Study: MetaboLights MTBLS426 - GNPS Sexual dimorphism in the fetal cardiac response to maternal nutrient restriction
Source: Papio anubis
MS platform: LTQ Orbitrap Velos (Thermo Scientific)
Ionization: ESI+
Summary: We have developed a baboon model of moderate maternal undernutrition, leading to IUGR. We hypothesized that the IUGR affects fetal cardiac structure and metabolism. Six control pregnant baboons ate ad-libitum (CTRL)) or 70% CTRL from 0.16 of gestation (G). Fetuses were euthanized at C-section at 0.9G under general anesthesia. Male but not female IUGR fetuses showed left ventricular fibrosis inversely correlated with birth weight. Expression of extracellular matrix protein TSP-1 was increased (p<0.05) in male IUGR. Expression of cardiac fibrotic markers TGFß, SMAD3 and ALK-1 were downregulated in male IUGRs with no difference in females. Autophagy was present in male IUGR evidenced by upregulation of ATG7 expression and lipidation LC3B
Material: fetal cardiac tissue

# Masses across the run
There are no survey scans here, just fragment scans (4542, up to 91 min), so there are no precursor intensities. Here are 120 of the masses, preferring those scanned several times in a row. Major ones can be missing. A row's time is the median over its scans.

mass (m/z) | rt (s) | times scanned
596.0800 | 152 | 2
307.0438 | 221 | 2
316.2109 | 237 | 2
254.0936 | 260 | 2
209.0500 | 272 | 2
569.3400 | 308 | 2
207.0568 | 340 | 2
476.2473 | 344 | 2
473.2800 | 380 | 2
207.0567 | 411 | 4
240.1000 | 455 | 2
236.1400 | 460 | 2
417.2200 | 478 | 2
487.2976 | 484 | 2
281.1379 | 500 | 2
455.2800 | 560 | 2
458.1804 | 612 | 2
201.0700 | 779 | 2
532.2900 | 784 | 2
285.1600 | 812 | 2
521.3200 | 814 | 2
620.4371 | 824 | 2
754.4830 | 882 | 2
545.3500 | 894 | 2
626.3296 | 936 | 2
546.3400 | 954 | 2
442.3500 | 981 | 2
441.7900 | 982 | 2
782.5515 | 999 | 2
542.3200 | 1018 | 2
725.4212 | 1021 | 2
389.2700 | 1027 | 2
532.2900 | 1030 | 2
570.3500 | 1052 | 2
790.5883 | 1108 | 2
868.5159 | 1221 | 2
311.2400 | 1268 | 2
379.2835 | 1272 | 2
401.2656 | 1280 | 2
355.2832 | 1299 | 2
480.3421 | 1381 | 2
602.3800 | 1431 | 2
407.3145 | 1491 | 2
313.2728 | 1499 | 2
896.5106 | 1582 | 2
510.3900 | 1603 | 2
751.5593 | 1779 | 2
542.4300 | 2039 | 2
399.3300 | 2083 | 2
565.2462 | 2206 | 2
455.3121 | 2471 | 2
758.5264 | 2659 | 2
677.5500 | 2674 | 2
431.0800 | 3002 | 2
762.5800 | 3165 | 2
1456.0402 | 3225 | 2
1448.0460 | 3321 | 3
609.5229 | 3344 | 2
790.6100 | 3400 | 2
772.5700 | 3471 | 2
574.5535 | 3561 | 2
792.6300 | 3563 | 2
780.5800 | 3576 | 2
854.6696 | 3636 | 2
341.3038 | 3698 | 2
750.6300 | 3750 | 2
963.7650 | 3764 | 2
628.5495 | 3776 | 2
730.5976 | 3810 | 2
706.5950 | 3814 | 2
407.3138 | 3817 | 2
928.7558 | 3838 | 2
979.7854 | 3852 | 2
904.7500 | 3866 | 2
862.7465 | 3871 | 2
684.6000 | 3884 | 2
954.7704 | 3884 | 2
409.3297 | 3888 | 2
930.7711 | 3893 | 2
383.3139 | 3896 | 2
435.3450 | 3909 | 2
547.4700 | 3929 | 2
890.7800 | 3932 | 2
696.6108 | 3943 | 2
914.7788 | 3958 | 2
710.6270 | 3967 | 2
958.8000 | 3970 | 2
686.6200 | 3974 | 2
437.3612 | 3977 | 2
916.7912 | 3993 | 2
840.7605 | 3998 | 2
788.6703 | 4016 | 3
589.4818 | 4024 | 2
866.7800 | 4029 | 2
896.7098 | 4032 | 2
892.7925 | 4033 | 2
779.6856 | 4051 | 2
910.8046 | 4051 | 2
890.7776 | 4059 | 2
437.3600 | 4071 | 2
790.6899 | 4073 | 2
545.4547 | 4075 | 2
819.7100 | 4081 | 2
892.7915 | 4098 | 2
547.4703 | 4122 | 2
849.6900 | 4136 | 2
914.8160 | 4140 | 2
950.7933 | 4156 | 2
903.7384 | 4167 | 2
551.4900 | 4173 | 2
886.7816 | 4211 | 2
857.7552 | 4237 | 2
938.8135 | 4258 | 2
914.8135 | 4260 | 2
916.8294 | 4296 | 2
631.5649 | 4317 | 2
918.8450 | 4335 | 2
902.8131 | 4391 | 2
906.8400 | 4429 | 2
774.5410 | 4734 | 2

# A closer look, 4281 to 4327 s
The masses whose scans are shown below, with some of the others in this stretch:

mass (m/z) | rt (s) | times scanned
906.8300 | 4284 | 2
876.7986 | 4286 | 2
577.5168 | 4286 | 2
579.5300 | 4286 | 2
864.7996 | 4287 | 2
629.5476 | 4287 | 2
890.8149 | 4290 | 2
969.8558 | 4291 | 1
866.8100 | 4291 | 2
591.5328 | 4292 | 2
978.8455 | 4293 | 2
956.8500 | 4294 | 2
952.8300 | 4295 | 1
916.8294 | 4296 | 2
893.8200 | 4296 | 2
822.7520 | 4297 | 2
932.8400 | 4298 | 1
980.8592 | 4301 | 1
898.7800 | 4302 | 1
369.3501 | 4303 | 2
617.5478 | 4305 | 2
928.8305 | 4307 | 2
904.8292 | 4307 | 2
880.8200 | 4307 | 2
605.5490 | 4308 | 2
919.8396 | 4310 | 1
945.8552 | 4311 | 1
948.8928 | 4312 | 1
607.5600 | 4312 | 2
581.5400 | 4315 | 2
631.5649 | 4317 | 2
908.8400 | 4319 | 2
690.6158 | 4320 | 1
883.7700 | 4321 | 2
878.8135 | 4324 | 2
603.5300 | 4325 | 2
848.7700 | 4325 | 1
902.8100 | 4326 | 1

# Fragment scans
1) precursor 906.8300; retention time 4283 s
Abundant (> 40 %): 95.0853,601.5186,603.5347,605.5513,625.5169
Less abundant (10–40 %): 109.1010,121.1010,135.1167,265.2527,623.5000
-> Fragments with one fitting formula: 135.1167 C10H15+, 121.1010 C9H13+, 109.1010 C8H13+, 95.0853 C7H11+.

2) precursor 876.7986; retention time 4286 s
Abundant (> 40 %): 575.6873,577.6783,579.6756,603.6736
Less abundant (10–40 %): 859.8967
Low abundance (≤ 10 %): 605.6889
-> Best ion formula, uncertain: C55H106NO6+. A better scan would help confirm this.

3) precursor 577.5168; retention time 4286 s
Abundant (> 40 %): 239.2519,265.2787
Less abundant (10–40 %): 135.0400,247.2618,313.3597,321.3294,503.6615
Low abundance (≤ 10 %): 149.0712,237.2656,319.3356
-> Composition C37H69O4+; not identified further. A better scan would help confirm this. Much of the strong signal is not assigned to this ion.

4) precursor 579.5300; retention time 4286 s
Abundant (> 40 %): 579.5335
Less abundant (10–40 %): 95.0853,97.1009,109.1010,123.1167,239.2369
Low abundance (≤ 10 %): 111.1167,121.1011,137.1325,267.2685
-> Best ion formula, uncertain: C37H71O4+. A better scan would help confirm this. (p = 0.53).
Peak assignments:
95.0853 C7H11+
97.1009 C7H13+
109.1010 C8H13+
111.1167 C8H15+
121.1011 C9H13+
123.1167 C9H15+
137.1325 C10H17+
239.2369 C16H31O+
267.2685 C18H35O+
579.5335 C37H71O4+ precursor

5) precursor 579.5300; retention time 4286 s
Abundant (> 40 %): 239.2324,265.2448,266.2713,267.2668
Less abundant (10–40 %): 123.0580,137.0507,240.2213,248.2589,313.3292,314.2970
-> Best ion formula, uncertain: C37H71O4+. A better scan would help confirm this.

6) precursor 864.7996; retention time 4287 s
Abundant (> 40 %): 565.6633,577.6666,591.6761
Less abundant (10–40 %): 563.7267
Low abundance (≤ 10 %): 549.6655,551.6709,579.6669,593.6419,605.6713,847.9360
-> Best ion formula, uncertain: C54H106NO6+.
Peak assignments:
577.6666 C41H85+
591.6761 C42H87+

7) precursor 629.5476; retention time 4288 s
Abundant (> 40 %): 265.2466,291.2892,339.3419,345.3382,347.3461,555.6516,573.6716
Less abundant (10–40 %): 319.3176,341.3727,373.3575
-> Composition C41H73O4+; not identified further. A better scan would help confirm this. Much of the strong signal is not assigned to this ion.

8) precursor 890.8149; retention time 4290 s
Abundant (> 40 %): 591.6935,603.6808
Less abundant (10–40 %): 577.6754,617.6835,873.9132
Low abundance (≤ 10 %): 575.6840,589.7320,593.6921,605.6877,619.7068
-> Composition C56H108NO6+; not identified further. A better scan would help confirm this.

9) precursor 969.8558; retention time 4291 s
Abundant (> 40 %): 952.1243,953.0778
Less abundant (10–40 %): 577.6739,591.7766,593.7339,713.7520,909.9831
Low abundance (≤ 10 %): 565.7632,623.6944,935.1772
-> Best ion formula, uncertain: C61H113N2O6+. This ion alone may not settle the call. Much of the strong signal is not assigned to this ion.

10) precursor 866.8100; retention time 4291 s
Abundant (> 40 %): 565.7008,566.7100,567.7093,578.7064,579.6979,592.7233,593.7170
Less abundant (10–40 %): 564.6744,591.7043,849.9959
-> Best ion formula, uncertain: C54H106NO6+. What was isolated is the M+2 isotope of that ion.

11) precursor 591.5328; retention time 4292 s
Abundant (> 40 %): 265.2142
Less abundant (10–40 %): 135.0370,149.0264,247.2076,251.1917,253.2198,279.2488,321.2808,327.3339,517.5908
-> Composition C38H71O4+; not identified further. A better scan would help confirm this.

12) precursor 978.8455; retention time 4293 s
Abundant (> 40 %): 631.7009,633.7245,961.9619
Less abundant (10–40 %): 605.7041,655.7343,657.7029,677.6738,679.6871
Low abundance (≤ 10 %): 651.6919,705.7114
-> Best ion formula, uncertain: C63H112NO6+.

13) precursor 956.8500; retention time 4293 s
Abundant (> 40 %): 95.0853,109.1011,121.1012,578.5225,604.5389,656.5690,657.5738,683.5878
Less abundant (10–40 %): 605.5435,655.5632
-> Best ion formula, uncertain: C61H112NO6+. What was isolated is the M+2 isotope of that ion. (p = 0.77)

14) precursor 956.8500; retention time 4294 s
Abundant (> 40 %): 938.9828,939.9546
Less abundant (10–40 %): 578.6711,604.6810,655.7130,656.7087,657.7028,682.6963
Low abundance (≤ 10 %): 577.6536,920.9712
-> Best ion formula, uncertain: C61H112NO6+. What was isolated is the M+2 isotope of that ion.

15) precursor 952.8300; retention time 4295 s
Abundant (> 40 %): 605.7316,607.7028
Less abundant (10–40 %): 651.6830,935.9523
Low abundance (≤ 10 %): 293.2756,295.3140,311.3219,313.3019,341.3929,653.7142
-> Best ion formula, uncertain: C61H110NO6+. Much of the strong signal is not assigned to this ion.

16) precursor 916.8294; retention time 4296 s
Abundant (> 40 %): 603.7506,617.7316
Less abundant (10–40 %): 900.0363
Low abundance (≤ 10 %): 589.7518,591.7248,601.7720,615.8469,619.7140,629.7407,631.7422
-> Best ion formula, uncertain: C58H110NO6+.

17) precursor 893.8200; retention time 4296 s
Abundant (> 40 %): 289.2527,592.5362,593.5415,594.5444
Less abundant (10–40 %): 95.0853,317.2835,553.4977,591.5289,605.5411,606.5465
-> Best ion formula, uncertain: C55H109N2O6+. This ion alone may not settle the call. (p = 0.62).
Peak assignments:
95.0853 C7H11+
289.2527 C20H33O+
317.2835 C22H37O+
591.5289 C33H71N2O6+
594.5444 C37H72NO4+
606.5465 C38H72NO4+

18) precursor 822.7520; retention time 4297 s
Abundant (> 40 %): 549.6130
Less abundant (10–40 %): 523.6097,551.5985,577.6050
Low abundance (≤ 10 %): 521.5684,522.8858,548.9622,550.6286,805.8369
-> Composition C51H100NO6+; not identified further. A better scan would help confirm this.

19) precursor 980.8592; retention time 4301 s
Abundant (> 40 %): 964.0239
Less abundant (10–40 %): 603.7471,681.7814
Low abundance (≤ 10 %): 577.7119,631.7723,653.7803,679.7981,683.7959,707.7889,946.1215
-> Best ion formula, uncertain: C63H114NO6+. Much of the strong signal is not assigned to this ion.

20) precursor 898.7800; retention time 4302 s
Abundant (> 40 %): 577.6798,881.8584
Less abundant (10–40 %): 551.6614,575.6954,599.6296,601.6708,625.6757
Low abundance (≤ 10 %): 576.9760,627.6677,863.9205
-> Composition C55H105NNaO6+; not identified further. This ion alone may not settle the call.

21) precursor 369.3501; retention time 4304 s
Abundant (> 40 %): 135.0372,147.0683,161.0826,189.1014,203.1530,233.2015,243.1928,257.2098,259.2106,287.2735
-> Composition C27H45+; not identified further. A better scan would help confirm this. Much of the strong signal is not assigned to this ion.

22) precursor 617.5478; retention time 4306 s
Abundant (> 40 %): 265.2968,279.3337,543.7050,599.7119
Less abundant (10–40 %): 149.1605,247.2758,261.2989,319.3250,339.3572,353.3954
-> Best ion formula, uncertain: C40H73O4+. Much of the strong signal is not assigned to this ion.

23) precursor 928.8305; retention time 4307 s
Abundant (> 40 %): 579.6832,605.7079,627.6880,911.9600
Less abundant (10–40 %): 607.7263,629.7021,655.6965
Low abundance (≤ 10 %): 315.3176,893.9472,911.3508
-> Best ion formula, uncertain: C59H110NO6+.

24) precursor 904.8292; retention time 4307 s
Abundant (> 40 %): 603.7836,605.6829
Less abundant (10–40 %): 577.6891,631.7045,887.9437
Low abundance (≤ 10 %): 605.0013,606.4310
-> Best ion formula, uncertain: C57H110NO6+.

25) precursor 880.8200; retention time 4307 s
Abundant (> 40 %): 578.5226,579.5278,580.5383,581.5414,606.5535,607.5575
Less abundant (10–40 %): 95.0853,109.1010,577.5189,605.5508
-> Fragments with one fitting formula: 109.1010 C8H13+, 95.0853 C7H11+.

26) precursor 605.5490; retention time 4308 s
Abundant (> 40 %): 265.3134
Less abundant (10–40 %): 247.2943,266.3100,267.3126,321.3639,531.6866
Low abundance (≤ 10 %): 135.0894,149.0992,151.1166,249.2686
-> Composition C39H73O4+; not identified further. A better scan would help confirm this. Much of the strong signal is not assigned to this ion.

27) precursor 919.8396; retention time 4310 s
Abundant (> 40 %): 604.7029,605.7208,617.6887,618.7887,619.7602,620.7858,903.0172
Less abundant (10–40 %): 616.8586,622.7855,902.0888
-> Best ion formula, uncertain: C57H111N2O6+. This ion alone may not settle the call.

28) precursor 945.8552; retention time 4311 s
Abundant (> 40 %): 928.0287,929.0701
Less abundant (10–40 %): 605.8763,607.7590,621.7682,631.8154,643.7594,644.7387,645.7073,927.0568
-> Best ion formula, uncertain: C59H113N2O6+. This ion alone may not settle the call.

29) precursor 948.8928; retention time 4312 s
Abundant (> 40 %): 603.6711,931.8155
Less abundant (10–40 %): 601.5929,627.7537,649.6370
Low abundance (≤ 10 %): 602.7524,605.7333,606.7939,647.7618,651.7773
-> Best ion formula, uncertain: C60H118NO6+.

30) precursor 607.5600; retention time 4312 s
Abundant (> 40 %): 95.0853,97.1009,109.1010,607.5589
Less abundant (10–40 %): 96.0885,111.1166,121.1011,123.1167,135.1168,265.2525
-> Fragments with one fitting formula: 135.1168 C10H15+, 123.1167 C9H15+, 121.1011 C9H13+, 111.1166 C8H15+, 109.1010 C8H13+, 97.1009 C7H13+, 95.0853 C7H11+.

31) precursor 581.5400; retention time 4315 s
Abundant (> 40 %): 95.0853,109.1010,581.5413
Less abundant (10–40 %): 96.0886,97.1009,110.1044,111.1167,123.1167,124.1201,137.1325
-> Best ion formula, uncertain: C37H71O4+. What was isolated is the M+2 isotope of that ion. (p = 0.51)

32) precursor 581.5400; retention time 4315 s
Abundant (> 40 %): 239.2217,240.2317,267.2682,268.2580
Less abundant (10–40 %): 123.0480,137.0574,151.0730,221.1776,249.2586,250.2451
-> Best ion formula, uncertain: C37H71O4+. What was isolated is the M+2 isotope of that ion.

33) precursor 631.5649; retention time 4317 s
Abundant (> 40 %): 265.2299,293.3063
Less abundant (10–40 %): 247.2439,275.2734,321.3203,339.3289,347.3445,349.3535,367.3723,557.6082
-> Composition C41H75O4+; not identified further. A better scan would help confirm this. Much of the strong signal is not assigned to this ion.

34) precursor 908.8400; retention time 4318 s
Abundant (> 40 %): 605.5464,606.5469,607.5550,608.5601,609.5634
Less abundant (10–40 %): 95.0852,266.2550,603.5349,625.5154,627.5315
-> Fragments with one fitting formula: 95.0852 C7H11+.

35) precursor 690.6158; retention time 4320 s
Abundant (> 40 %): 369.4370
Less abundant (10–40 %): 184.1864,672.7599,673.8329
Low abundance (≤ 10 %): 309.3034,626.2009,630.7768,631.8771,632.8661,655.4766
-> Best ion formula, uncertain: C47H80NO2+. A better scan would help confirm this. Much of the strong signal is not assigned to this ion.

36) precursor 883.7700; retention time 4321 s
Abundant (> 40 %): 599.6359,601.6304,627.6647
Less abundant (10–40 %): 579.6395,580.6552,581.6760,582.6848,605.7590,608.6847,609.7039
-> Composition C55H104NaO6+; not identified further. A better scan would help confirm this.

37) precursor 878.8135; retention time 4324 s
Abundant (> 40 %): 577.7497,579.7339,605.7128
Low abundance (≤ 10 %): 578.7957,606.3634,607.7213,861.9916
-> Best ion formula, uncertain: C55H108NO6+.

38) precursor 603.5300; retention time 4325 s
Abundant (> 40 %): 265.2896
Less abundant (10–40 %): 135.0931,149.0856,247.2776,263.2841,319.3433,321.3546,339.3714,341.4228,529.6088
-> Composition C39H71O4+; not identified further. A better scan would help confirm this.

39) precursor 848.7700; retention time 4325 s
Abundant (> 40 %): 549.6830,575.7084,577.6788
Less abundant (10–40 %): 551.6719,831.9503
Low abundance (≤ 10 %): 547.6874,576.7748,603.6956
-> Best ion formula, uncertain: C53H102NO6+.

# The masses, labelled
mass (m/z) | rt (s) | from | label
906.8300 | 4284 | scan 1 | unknown
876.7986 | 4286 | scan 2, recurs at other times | tentatively C55H106NO6+ (perhaps background, or a peak's tail)
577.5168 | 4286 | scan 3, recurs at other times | probably C37H69O4+ (the spectrum may be mixed) (perhaps background, or a peak's tail)
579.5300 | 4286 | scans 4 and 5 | tentatively C37H71O4+
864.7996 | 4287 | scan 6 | tentatively C54H106NO6+
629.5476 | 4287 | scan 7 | probably C41H73O4+ (the spectrum may be mixed)
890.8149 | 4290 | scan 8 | probably C56H108NO6+
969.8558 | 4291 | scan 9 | tentatively C61H113N2O6+ (the spectrum may be mixed)
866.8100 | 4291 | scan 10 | perhaps an isotope peak of C54H106NO6+
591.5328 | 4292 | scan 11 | probably C38H71O4+
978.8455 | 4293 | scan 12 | tentatively C63H112NO6+
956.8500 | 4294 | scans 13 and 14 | perhaps an isotope peak of C61H112NO6+
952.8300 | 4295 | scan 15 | tentatively C61H110NO6+ (the spectrum may be mixed)
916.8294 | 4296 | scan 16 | tentatively C58H110NO6+
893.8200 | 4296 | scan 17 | tentatively C55H109N2O6+
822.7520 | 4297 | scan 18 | probably C51H100NO6+
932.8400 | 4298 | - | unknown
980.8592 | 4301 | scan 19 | tentatively C63H114NO6+ (the spectrum may be mixed)
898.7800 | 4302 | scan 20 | probably C55H105NNaO6+
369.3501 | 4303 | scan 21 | probably C27H45+ (the spectrum may be mixed)
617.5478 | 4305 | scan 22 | tentatively C40H73O4+ (the spectrum may be mixed)
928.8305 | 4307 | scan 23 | tentatively C59H110NO6+
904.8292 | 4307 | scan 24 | tentatively C57H110NO6+
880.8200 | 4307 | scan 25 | unknown
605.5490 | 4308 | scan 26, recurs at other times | probably C39H73O4+ (the spectrum may be mixed) (perhaps background, or a peak's tail)
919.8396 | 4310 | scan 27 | tentatively C57H111N2O6+
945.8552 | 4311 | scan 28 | tentatively C59H113N2O6+
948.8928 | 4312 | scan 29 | tentatively C60H118NO6+
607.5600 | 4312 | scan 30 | unknown
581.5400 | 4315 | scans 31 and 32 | perhaps an isotope peak of C37H71O4+
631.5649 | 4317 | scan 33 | probably C41H75O4+ (the spectrum may be mixed)
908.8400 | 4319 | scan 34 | unknown
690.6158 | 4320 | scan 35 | tentatively C47H80NO2+ (the spectrum may be mixed)
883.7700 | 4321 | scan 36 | probably C55H104NaO6+
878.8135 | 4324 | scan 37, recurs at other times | tentatively C55H108NO6+ (perhaps background, or a peak's tail)
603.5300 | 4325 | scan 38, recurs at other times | probably C39H71O4+ (perhaps background, or a peak's tail)
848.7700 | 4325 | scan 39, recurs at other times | tentatively C53H102NO6+ (perhaps background, or a peak's tail)
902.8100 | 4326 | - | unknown